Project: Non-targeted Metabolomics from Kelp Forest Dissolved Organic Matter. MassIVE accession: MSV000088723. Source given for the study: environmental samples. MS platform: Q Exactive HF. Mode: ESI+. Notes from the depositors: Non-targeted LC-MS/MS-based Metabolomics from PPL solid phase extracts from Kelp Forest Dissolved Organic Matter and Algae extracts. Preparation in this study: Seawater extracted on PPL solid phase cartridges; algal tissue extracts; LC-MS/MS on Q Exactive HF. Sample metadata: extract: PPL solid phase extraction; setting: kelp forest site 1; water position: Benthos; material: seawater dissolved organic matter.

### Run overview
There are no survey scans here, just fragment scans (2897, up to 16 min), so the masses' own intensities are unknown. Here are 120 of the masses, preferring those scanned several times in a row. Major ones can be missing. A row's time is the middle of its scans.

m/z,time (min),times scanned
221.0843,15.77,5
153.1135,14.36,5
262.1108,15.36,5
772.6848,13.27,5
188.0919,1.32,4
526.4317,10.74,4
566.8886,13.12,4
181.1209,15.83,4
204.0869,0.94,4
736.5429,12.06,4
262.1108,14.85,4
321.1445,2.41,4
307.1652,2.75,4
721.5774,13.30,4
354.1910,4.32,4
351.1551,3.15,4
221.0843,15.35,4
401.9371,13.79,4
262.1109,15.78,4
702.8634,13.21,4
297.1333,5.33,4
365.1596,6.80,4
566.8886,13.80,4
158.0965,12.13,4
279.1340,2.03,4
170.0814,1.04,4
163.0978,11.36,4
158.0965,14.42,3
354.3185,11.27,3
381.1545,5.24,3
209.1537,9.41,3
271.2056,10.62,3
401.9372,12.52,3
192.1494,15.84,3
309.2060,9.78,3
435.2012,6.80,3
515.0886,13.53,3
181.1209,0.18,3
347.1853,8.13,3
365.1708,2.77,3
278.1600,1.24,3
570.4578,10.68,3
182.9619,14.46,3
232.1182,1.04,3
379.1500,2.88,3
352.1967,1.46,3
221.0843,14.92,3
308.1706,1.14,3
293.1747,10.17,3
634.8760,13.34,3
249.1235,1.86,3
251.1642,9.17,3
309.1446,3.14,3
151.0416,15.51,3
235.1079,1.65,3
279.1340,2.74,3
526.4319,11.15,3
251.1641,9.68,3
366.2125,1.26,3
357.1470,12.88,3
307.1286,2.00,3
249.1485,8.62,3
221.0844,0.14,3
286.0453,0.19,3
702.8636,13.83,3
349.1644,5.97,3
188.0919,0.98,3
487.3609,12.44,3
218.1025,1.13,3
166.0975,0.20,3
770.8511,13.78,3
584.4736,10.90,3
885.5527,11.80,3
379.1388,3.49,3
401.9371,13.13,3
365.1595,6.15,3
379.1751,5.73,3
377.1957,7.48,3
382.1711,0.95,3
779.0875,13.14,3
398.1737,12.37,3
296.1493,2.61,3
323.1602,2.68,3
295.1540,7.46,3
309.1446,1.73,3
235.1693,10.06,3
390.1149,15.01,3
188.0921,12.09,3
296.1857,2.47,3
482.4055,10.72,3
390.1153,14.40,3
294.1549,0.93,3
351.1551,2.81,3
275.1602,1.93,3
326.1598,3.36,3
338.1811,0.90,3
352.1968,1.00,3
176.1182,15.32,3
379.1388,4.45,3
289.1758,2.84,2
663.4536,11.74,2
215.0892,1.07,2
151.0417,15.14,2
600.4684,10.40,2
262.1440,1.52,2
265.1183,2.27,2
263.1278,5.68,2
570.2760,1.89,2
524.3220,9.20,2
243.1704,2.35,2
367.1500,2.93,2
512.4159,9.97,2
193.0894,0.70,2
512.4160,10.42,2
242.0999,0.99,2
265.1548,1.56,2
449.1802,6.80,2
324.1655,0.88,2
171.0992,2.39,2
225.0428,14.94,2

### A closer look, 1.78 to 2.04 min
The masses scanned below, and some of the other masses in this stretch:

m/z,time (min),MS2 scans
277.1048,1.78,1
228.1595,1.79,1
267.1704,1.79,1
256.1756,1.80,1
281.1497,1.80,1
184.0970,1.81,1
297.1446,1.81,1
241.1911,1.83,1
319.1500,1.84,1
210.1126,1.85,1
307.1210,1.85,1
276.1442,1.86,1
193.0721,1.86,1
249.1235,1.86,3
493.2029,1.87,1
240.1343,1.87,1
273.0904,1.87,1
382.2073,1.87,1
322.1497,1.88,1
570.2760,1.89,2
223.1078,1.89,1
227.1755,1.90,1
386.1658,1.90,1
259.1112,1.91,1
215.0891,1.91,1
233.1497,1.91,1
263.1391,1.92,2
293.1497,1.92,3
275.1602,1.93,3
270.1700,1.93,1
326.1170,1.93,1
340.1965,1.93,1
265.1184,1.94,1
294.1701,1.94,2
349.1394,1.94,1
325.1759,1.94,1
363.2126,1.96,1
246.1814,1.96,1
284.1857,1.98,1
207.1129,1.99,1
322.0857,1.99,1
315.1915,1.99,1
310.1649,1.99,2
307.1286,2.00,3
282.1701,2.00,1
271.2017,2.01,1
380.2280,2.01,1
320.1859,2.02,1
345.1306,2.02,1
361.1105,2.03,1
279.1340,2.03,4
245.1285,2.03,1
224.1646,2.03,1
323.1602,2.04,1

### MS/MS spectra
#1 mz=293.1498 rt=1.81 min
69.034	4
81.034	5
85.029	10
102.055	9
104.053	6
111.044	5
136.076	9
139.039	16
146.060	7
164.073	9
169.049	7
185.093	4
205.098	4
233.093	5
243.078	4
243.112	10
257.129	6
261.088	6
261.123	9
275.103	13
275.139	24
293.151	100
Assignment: Ion formula probably C15H21N2O4+. Estimated probability 0.67.
Peaks: m/z 69.034 C4H5O+; m/z 81.034 C5H5O+; m/z 85.029 C4H5O2+; m/z 102.055 C4H8NO2+; m/z 111.044 C6H7O2+; m/z 136.076 C8H10NO+; m/z 139.039 C7H7O3+; m/z 146.060 C9H8NO+; m/z 169.049 C8H9O4+; m/z 185.093 C8H13N2O3+; m/z 205.098 C11H13N2O2+ loss of C4H8O2; m/z 233.093 C12H13N2O3+ loss of C3H8O; m/z 257.129 C15H17N2O2+ loss of 2 H2O; m/z 261.123 C14H17N2O3+ loss of CH4O; m/z 275.139 C15H19N2O3+ loss of H2O; m/z 293.151 C15H21N2O4+ precursor

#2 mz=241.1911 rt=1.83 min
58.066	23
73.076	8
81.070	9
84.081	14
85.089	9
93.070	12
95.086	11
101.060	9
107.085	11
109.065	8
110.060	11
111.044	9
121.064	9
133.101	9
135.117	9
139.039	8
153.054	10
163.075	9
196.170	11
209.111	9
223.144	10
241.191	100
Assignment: Ion formula probably C13H25N2O2+. This ion alone may not settle the call. Estimated probability 0.64.
Peaks: m/z 58.066 C3H8N+; m/z 73.076 C3H9N2+; m/z 81.070 C6H9+; m/z 84.081 C5H10N+; m/z 93.070 C7H9+; m/z 95.086 C7H11+; m/z 101.060 C5H9O2+; m/z 107.085 C8H11+; m/z 109.065 C7H9O+; m/z 110.060 C6H8NO+; m/z 111.044 C6H7O2+; m/z 121.064 C8H9O+; m/z 133.101 C10H13+; m/z 135.117 C10H15+; m/z 196.170 C12H22NO+ loss of CH3NO; m/z 241.191 C13H25N2O2+ precursor

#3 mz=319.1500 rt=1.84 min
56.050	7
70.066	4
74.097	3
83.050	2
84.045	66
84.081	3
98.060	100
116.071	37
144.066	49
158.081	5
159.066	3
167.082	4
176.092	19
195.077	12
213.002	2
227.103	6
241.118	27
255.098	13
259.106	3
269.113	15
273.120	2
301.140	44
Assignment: C13H23N2O7+; most likely C13H22N2O7 as [M+H]+. No structure assigned. Estimated probability 0.97. Class: Carboxylic acids and derivatives.
Candidates for C13H22N2O7 [M+H]+, with the chance of each: 0.27 COC(=O)CCC(N)C(=O)NC(CCC(=O)OC)C(=O)OC; 0.06 COC(=O)CCC(NC(=O)CCC(N)C(=O)OC)C(=O)OC; 0.67 something else
Peaks: m/z 56.050 C3H6N+; m/z 70.066 C4H8N+; m/z 84.045 C4H6NO+; m/z 98.060 C5H8NO+; m/z 116.071 C5H10NO2+; m/z 144.066 C6H10NO3+; m/z 158.081 C7H12NO3+; m/z 167.082 C8H11N2O2+; m/z 176.092 C7H14NO4+; m/z 227.103 C10H15N2O4+ loss of C3H8O3; m/z 241.118 C11H17N2O4+ loss of C2H6O3; m/z 255.098 C11H15N2O5+; m/z 269.113 C12H17N2O5+; m/z 301.140 C13H21N2O6+ loss of H2O

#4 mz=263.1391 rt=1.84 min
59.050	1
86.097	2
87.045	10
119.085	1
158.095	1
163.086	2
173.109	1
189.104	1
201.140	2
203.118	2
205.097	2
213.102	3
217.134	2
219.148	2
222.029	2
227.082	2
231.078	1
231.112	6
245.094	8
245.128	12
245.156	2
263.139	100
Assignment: C14H19N2O3+; most likely C14H18N2O3 as [M+H]+. No structure assigned. Estimated probability 0.81.
Peaks: m/z 59.050 C3H7O+; m/z 86.097 C5H12N+; m/z 87.045 C4H7O2+; m/z 119.085 C9H11+; m/z 163.086 C9H11N2O+; m/z 201.140 C13H17N2+ loss of CH2O3; m/z 203.118 C12H15N2O+ loss of C2H4O2; m/z 205.097 C11H13N2O2+ loss of C3H6O; m/z 213.102 C13H13N2O+; m/z 217.134 C13H17N2O+ loss of CH2O2; m/z 245.128 C14H17N2O2+ loss of H2O; m/z 263.139 C14H19N2O3+ precursor

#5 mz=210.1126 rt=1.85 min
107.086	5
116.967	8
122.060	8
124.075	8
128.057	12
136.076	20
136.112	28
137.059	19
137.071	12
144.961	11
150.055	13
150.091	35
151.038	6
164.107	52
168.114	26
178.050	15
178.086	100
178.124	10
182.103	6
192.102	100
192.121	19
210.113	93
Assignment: C11H16NO3+; most likely C11H15NO3 as [M+H]+. No structure assigned. Estimated probability 0.72.
Peaks: m/z 107.086 C8H11+; m/z 122.060 C7H8NO+ loss of C4H8O2; m/z 124.075 C7H10NO+ loss of C4H6O2; m/z 136.076 C8H10NO+ loss of C3H6O2; m/z 136.112 C9H14N+ loss of C2H2O3; m/z 137.059 C8H9O2+ loss of C3H7NO; m/z 150.055 C8H8NO2+ loss of C3H8O; m/z 150.091 C9H12NO+ loss of C2H4O2; m/z 151.038 C8H7O3+ loss of C3H9N; m/z 164.107 C10H14NO+ loss of CH2O2; m/z 178.086 C10H12NO2+ loss of CH4O; m/z 192.102 C11H14NO2+ loss of H2O; m/z 210.113 C11H16NO3+ precursor

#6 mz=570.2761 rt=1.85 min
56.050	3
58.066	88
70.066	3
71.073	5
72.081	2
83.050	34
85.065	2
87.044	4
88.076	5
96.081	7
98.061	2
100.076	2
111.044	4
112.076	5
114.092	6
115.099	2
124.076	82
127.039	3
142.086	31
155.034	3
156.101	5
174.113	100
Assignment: Ion formula probably C24H44NO14+. Estimated probability 0.67.
Peaks: m/z 58.066 C3H8N+; m/z 83.050 C5H7O+; m/z 88.076 C4H10NO+; m/z 96.081 C6H10N+; m/z 111.044 C6H7O2+; m/z 112.076 C6H10NO+; m/z 114.092 C6H12NO+; m/z 124.076 C7H10NO+; m/z 142.086 C7H12NO2+; m/z 156.101 C8H14NO2+; m/z 174.113 C8H16NO3+

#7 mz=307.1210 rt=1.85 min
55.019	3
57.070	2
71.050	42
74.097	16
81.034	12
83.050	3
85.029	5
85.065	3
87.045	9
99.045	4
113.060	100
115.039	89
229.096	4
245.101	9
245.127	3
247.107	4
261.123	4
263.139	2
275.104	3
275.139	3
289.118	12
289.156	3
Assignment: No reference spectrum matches. No formula scored well. Small ions: 115.039 C5H7O3+, 113.060 C6H9O2+, 87.045 C4H7O2+, 81.034 C5H5O+, 74.097 C4H12N+.

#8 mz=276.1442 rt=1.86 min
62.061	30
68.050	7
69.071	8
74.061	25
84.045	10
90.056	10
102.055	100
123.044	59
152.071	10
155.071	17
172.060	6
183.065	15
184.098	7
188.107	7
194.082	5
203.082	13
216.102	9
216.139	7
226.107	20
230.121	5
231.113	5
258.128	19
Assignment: Ion formula probably C12H22NO6+. Estimated probability 0.57. Class: Carboxylic acids and derivatives.
Peaks: m/z 62.061 C2H8NO+; m/z 68.050 C4H6N+; m/z 69.071 C5H9+; m/z 74.061 C3H8NO+; m/z 84.045 C4H6NO+; m/z 90.056 C3H8NO2+; m/z 102.055 C4H8NO2+; m/z 123.044 C7H7O2+; m/z 155.071 C8H11O3+; m/z 172.060 C7H10NO4+; m/z 183.065 C9H11O4+; m/z 184.098 C9H14NO3+ loss of C3H8O3; m/z 194.082 C10H12NO3+; m/z 226.107 C11H16NO4+

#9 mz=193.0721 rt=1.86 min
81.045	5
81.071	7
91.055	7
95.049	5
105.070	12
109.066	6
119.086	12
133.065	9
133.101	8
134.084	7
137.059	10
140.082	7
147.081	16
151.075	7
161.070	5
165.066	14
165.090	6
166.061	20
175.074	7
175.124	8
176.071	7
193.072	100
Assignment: Ion formula probably C8H9N4O2+. The call may need more than this one scan.

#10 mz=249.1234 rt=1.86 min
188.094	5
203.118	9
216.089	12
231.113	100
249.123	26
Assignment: C13H17N2O3+; most likely C13H16N2O3 as [M+H]+. No structure assigned. Estimated probability 0.74.
Candidates for C13H16N2O3 [M+H]+, with the chance of each: 0.07 CC1=C(N2CC2)C(=O)C(CCO)=C(N2CC2)C1=O; 0.07 Cc1c(CO)c2c(n1C)C(=O)C=C(N(C)C)C2=O; 0.86 something else
Peaks: m/z 203.118 C12H15N2O+ loss of CH2O2; m/z 216.089 C12H12N2O2+•; m/z 231.113 C13H15N2O2+ loss of H2O; m/z 249.123 C13H17N2O3+ precursor

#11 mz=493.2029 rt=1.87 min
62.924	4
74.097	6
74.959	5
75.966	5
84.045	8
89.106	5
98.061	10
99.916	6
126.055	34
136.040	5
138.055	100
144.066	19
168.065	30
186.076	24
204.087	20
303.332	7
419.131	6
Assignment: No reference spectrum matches. Candidate ion formulas, none certain: C20H33N2O12+, score 0.79. Under C20H33N2O12+: fragments: 419.131 C16H23N2O11+, 204.087 C8H14NO5+, 186.076 C8H12NO4+, 168.065 C8H10NO3+, 144.066 C6H10NO3+, 138.055 C7H8NO2+, 136.040 C7H6NO2+, 126.055 C6H8NO2+, 98.061 C5H8NO+, 84.045 C4H6NO+, 74.097 C4H12N+.

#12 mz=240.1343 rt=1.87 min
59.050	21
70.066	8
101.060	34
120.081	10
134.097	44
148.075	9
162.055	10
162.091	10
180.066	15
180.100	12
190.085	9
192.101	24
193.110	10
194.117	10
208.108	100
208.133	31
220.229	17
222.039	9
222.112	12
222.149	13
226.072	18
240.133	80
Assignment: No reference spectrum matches. No formula scored well. Precursor loses CH4O to 208.108. Small ions: 134.097 C9H12N+, 120.081 C8H10N+, 101.060 C5H9O2+, 70.066 C4H8N+, 59.050 C3H7O+.

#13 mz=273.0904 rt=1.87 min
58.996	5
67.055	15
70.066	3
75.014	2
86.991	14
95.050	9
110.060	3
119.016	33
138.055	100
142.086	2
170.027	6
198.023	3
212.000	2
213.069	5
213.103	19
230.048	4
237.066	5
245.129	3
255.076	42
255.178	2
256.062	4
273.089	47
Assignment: C11H17N2O4S+; most likely C11H16N2O4S as [M+H]+. No structure assigned. Estimated probability 0.81.
Peaks: m/z 58.996 C2H3S+; m/z 67.055 C5H7+; m/z 86.991 C3H3OS+; m/z 95.050 C6H7O+; m/z 119.016 C4H7O2S+; m/z 138.055 C7H8NO2+; m/z 170.027 C7H8NO2S+; m/z 213.069 C9H13N2O2S+ loss of C2H4O2; m/z 230.048 C9H12NO4S+ loss of C2H5N; m/z 273.089 C11H17N2O4S+ precursor

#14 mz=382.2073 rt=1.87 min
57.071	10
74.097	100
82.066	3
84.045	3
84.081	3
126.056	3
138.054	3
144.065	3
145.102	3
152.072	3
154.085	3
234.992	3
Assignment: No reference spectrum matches. Candidate ion formulas, none certain: C16H32NO9+, score 0.67. Small ions: 74.097 C4H12N+.

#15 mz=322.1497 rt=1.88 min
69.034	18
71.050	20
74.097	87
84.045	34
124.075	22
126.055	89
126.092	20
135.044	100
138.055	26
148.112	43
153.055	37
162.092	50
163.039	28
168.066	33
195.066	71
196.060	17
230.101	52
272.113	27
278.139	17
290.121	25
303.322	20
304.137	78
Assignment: Ion formula probably C13H24NO8+. Estimated probability 0.81.
Candidates for C13H23NO8 [M+H]+, with the chance of each: 0.09 CC1OC(O)C(O)C(O)C1NC1C=C(CO)C(O)C(O)C1O; 0.08 Salbostatin, OCC1=CC(NC2COC(CO)C(O)C2O)C(O)C(O)C1O; 0.07 COC1OC(C)C(NC(=O)C(O)CCOC(C)=O)C(O)C1O; 0.07 CCOC(=O)C(C)OC1OC(CO)C(O)C(O)C1NC(C)=O; 0.69 something else
Peaks: m/z 69.034 C4H5O+; m/z 71.050 C4H7O+; m/z 74.097 C4H12N+; m/z 84.045 C4H6NO+; m/z 124.075 C7H10NO+; m/z 126.055 C6H8NO2+; m/z 126.092 C7H12NO+; m/z 135.044 C8H7O2+; m/z 138.055 C7H8NO2+; m/z 148.112 C10H14N+; m/z 153.055 C8H9O3+; m/z 162.092 C10H12NO+; m/z 163.039 C9H7O3+; m/z 168.066 C8H10NO3+; m/z 195.066 C10H11O4+; m/z 272.113 C12H18NO6+

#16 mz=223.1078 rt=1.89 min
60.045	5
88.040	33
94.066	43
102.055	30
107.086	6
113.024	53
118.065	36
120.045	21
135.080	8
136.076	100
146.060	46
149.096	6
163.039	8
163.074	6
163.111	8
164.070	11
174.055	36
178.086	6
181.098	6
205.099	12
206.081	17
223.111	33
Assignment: C11H15N2O3+; most likely C11H14N2O3 as [M+H]+. No structure assigned. Estimated probability 0.96. Class: Organooxygen compounds.
Candidates for C11H14N2O3 [M+H]+, with the chance of each: 0.22 methyl 2-amino-4-(2-aminophenyl)-4-oxobutanoate, COC(=O)C(N)CC(=O)c1ccccc1N (in silico); 0.78 something else
Peaks: m/z 60.045 C2H6NO+; m/z 88.040 C3H6NO2+; m/z 94.066 C6H8N+; m/z 102.055 C4H8NO2+; m/z 107.086 C8H11+; m/z 113.024 C5H5O3+; m/z 118.065 C8H8N+; m/z 120.045 C7H6NO+; m/z 135.080 C9H11O+ loss of C2H4N2O2; m/z 136.076 C8H10NO+ loss of C3H5NO2; m/z 146.060 C9H8NO+ loss of C2H7NO2; m/z 149.096 C10H13O+ loss of CH2N2O2; m/z 163.039 C9H7O3+ loss of C2H8N2; m/z 164.070 C9H10NO2+ loss of C2H5NO; m/z 174.055 C10H8NO2+; m/z 178.086 C10H12NO2+ loss of CH3NO; m/z 181.098 C9H13N2O2+ loss of C2H2O; m/z 206.081 C11H12NO3+ loss of NH3

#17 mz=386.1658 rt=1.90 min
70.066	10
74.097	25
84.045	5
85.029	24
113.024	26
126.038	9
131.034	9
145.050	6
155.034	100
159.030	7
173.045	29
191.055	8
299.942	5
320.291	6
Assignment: Composition C14H28NO11+; not identified further. Estimated probability 1.00. Class: Organooxygen compounds.
Peaks: m/z 85.029 C4H5O2+; m/z 113.024 C5H5O3+; m/z 131.034 C5H7O4+; m/z 145.050 C6H9O4+; m/z 155.034 C7H7O4+; m/z 159.030 C6H7O5+; m/z 173.045 C7H9O5+; m/z 191.055 C7H11O6+

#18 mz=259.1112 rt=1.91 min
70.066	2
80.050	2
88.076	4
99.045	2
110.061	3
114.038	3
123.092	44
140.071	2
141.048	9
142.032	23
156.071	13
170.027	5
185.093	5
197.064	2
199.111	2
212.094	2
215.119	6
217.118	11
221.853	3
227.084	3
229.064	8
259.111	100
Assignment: C11H19N2O3S+; most likely C11H18N2O3S as [M+H]+. No structure assigned. Estimated probability 0.74.
Peaks: m/z 70.066 C4H8N+; m/z 80.050 C5H6N+; m/z 88.076 C4H10NO+; m/z 110.061 C6H8NO+; m/z 114.038 C5H8NS+; m/z 123.092 C7H11N2+; m/z 140.071 C7H10NO2+; m/z 141.048 C6H9N2S+; m/z 142.032 C6H8NOS+; m/z 170.027 C7H8NO2S+ loss of C4H11NO; m/z 185.093 C8H13N2O3+ loss of C3H6S; m/z 197.064 C10H13O2S+ loss of CH6N2O; m/z 229.064 C9H13N2O3S+ loss of C2H6; m/z 259.111 C11H19N2O3S+ precursor

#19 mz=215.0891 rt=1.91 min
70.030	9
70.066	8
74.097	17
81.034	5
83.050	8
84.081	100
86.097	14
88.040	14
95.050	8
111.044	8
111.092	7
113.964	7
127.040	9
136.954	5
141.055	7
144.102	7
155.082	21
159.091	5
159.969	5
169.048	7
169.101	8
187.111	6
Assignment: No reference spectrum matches. No formula scored well. Small ions: 155.082 C7H11N2O2+, 141.055 C7H9O3+, 111.092 C6H11N2+, 84.081 C5H10N+.

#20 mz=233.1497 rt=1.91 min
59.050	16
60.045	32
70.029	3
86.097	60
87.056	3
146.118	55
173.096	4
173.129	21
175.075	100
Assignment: C10H21N2O4+; most likely C10H20N2O4 as [M+H]+. No structure assigned. Estimated probability 0.92. Class: Carboxylic acids and derivatives.
Candidates for C10H20N2O4 [M+H]+, with the chance of each: 0.12 CCC(C)C(NC(=O)C(N)CO)C(=O)OC (in silico); 0.88 something else
Peaks: m/z 59.050 C3H7O+; m/z 60.045 C2H6NO+; m/z 86.097 C5H12N+; m/z 146.118 C7H16NO2+ loss of C3H5NO2; m/z 173.129 C8H17N2O2+ loss of C2H4O2

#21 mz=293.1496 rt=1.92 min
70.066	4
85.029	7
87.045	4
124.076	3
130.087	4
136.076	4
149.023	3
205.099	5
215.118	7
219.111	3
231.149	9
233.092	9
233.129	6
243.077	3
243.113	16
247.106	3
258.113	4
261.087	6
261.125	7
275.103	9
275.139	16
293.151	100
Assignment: C15H21N2O4+; most likely C15H20N2O4 as [M+H]+. No structure assigned. Estimated probability 0.84.
Peaks: m/z 70.066 C4H8N+; m/z 85.029 C4H5O2+; m/z 87.045 C4H7O2+; m/z 124.076 C7H10NO+; m/z 130.087 C6H12NO2+; m/z 136.076 C8H10NO+; m/z 149.023 C8H5O3+; m/z 205.099 C11H13N2O2+ loss of C4H8O2; m/z 215.118 C13H15N2O+ loss of C2H6O3; m/z 231.149 C14H19N2O+ loss of CH2O3; m/z 233.092 C12H13N2O3+ loss of C3H8O; m/z 233.129 C13H17N2O2+ loss of C2H4O2; m/z 243.113 C14H15N2O2+; m/z 258.113 C15H16NO3+ loss of H2O + NH3; m/z 261.125 C14H17N2O3+ loss of CH4O; m/z 275.139 C15H19N2O3+ loss of H2O; m/z 293.151 C15H21N2O4+ precursor

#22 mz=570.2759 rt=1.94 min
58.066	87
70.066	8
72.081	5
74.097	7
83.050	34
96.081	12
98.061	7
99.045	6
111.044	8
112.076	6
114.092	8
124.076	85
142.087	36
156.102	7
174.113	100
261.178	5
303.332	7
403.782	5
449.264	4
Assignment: Ion formula probably C24H44NO14+. Estimated probability 0.67.
Peaks: m/z 58.066 C3H8N+; m/z 70.066 C4H8N+; m/z 72.081 C4H10N+; m/z 74.097 C4H12N+; m/z 83.050 C5H7O+; m/z 96.081 C6H10N+; m/z 98.061 C5H8NO+; m/z 99.045 C5H7O2+; m/z 111.044 C6H7O2+; m/z 112.076 C6H10NO+; m/z 114.092 C6H12NO+; m/z 124.076 C7H10NO+; m/z 142.087 C7H12NO2+; m/z 156.102 C8H14NO2+; m/z 174.113 C8H16NO3+

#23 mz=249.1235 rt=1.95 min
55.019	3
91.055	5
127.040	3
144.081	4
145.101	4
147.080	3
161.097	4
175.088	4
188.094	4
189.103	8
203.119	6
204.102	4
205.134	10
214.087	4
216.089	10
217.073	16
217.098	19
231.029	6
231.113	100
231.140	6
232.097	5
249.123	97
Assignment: Composition C13H17N2O3+; not identified further. Estimated probability 1.00.
Candidates for C13H16N2O3 [M+H]+, with the chance of each: 0.07 CC1=C(N2CC2)C(=O)C(CCO)=C(N2CC2)C1=O; 0.07 Cc1c(CO)c2c(n1C)C(=O)C=C(N(C)C)C2=O; 0.86 something else
Peaks: m/z 91.055 C7H7+; m/z 161.097 C11H13O+ loss of C2H4N2O2; m/z 189.103 C11H13N2O+ loss of C2H4O2; m/z 203.119 C12H15N2O+ loss of CH2O2; m/z 205.134 C12H17N2O+ loss of CO2; m/z 217.098 C12H13N2O2+ loss of CH4O; m/z 231.113 C13H15N2O2+ loss of H2O; m/z 232.097 C13H14NO3+ loss of NH3; m/z 249.123 C13H17N2O3+ precursor

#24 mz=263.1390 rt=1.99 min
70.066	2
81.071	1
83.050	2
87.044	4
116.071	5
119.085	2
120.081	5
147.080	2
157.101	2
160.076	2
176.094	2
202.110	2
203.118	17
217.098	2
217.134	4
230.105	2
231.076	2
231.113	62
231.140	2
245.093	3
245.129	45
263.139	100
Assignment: C14H19N2O3+; most likely C14H18N2O3 as [M+H]+. No structure assigned. Estimated probability 0.80.
Peaks: m/z 87.044 C4H7O2+; m/z 116.071 C5H10NO2+; m/z 120.081 C8H10N+; m/z 203.118 C12H15N2O+ loss of C2H4O2; m/z 217.134 C13H17N2O+ loss of CH2O2; m/z 231.113 C13H15N2O2+ loss of CH4O; m/z 245.129 C14H17N2O2+ loss of H2O; m/z 263.139 C14H19N2O3+ precursor

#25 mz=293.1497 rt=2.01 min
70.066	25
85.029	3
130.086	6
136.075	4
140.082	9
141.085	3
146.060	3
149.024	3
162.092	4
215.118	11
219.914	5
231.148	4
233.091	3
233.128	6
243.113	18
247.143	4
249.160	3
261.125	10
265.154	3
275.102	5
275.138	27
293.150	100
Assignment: Composition C15H21N2O4+; not identified further. Estimated probability 0.97.
Peaks: m/z 70.066 C4H8N+; m/z 85.029 C4H5O2+; m/z 130.086 C6H12NO2+; m/z 136.075 C8H10NO+; m/z 146.060 C9H8NO+; m/z 149.024 C8H5O3+; m/z 162.092 C10H12NO+; m/z 215.118 C13H15N2O+ loss of C2H6O3; m/z 233.128 C13H17N2O2+ loss of C2H4O2; m/z 243.113 C14H15N2O2+; m/z 249.160 C14H21N2O2+ loss of CO2; m/z 261.125 C14H17N2O3+ loss of CH4O; m/z 293.150 C15H21N2O4+ precursor

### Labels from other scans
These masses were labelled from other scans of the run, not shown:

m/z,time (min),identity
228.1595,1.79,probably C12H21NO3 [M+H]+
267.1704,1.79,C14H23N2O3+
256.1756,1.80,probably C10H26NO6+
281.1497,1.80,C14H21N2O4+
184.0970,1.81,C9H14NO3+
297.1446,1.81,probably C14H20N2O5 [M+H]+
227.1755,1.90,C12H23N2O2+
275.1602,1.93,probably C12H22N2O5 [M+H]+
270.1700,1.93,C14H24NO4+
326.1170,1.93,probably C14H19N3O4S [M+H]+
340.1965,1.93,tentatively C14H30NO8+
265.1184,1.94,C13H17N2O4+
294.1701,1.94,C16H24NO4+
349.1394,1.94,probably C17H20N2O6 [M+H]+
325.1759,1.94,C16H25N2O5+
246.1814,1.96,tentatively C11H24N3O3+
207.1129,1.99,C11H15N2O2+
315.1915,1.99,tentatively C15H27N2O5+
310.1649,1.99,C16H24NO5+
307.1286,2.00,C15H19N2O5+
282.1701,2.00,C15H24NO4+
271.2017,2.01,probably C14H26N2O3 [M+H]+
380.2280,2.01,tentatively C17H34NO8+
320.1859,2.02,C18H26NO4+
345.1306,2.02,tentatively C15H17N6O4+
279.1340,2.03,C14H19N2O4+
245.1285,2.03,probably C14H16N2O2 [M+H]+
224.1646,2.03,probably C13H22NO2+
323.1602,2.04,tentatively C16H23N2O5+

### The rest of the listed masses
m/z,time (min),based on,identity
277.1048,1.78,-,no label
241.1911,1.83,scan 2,tentatively C13H25N2O2+
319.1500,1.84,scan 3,probably C13H22N2O7 [M+H]+
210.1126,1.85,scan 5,probably C11H15NO3 [M+H]+
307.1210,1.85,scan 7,no label
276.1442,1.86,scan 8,tentatively C12H22NO6+
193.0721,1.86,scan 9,tentatively C8H9N4O2+
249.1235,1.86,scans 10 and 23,probably C13H16N2O3 [M+H]+
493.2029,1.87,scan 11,no label
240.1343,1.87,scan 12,no label
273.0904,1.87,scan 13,probably C11H16N2O4S [M+H]+
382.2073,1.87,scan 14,no label
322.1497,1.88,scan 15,tentatively C13H24NO8+
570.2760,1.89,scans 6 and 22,tentatively C24H44NO14+
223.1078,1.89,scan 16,probably C11H14N2O3 [M+H]+
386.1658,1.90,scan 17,C14H28NO11+
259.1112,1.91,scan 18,probably C11H18N2O3S [M+H]+
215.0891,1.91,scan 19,no label
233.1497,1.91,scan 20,probably C10H20N2O4 [M+H]+
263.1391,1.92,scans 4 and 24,probably C14H18N2O3 [M+H]+
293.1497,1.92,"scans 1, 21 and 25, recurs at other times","probably C15H20N2O4 [M+H]+ (perhaps background, or a peak's tail)"
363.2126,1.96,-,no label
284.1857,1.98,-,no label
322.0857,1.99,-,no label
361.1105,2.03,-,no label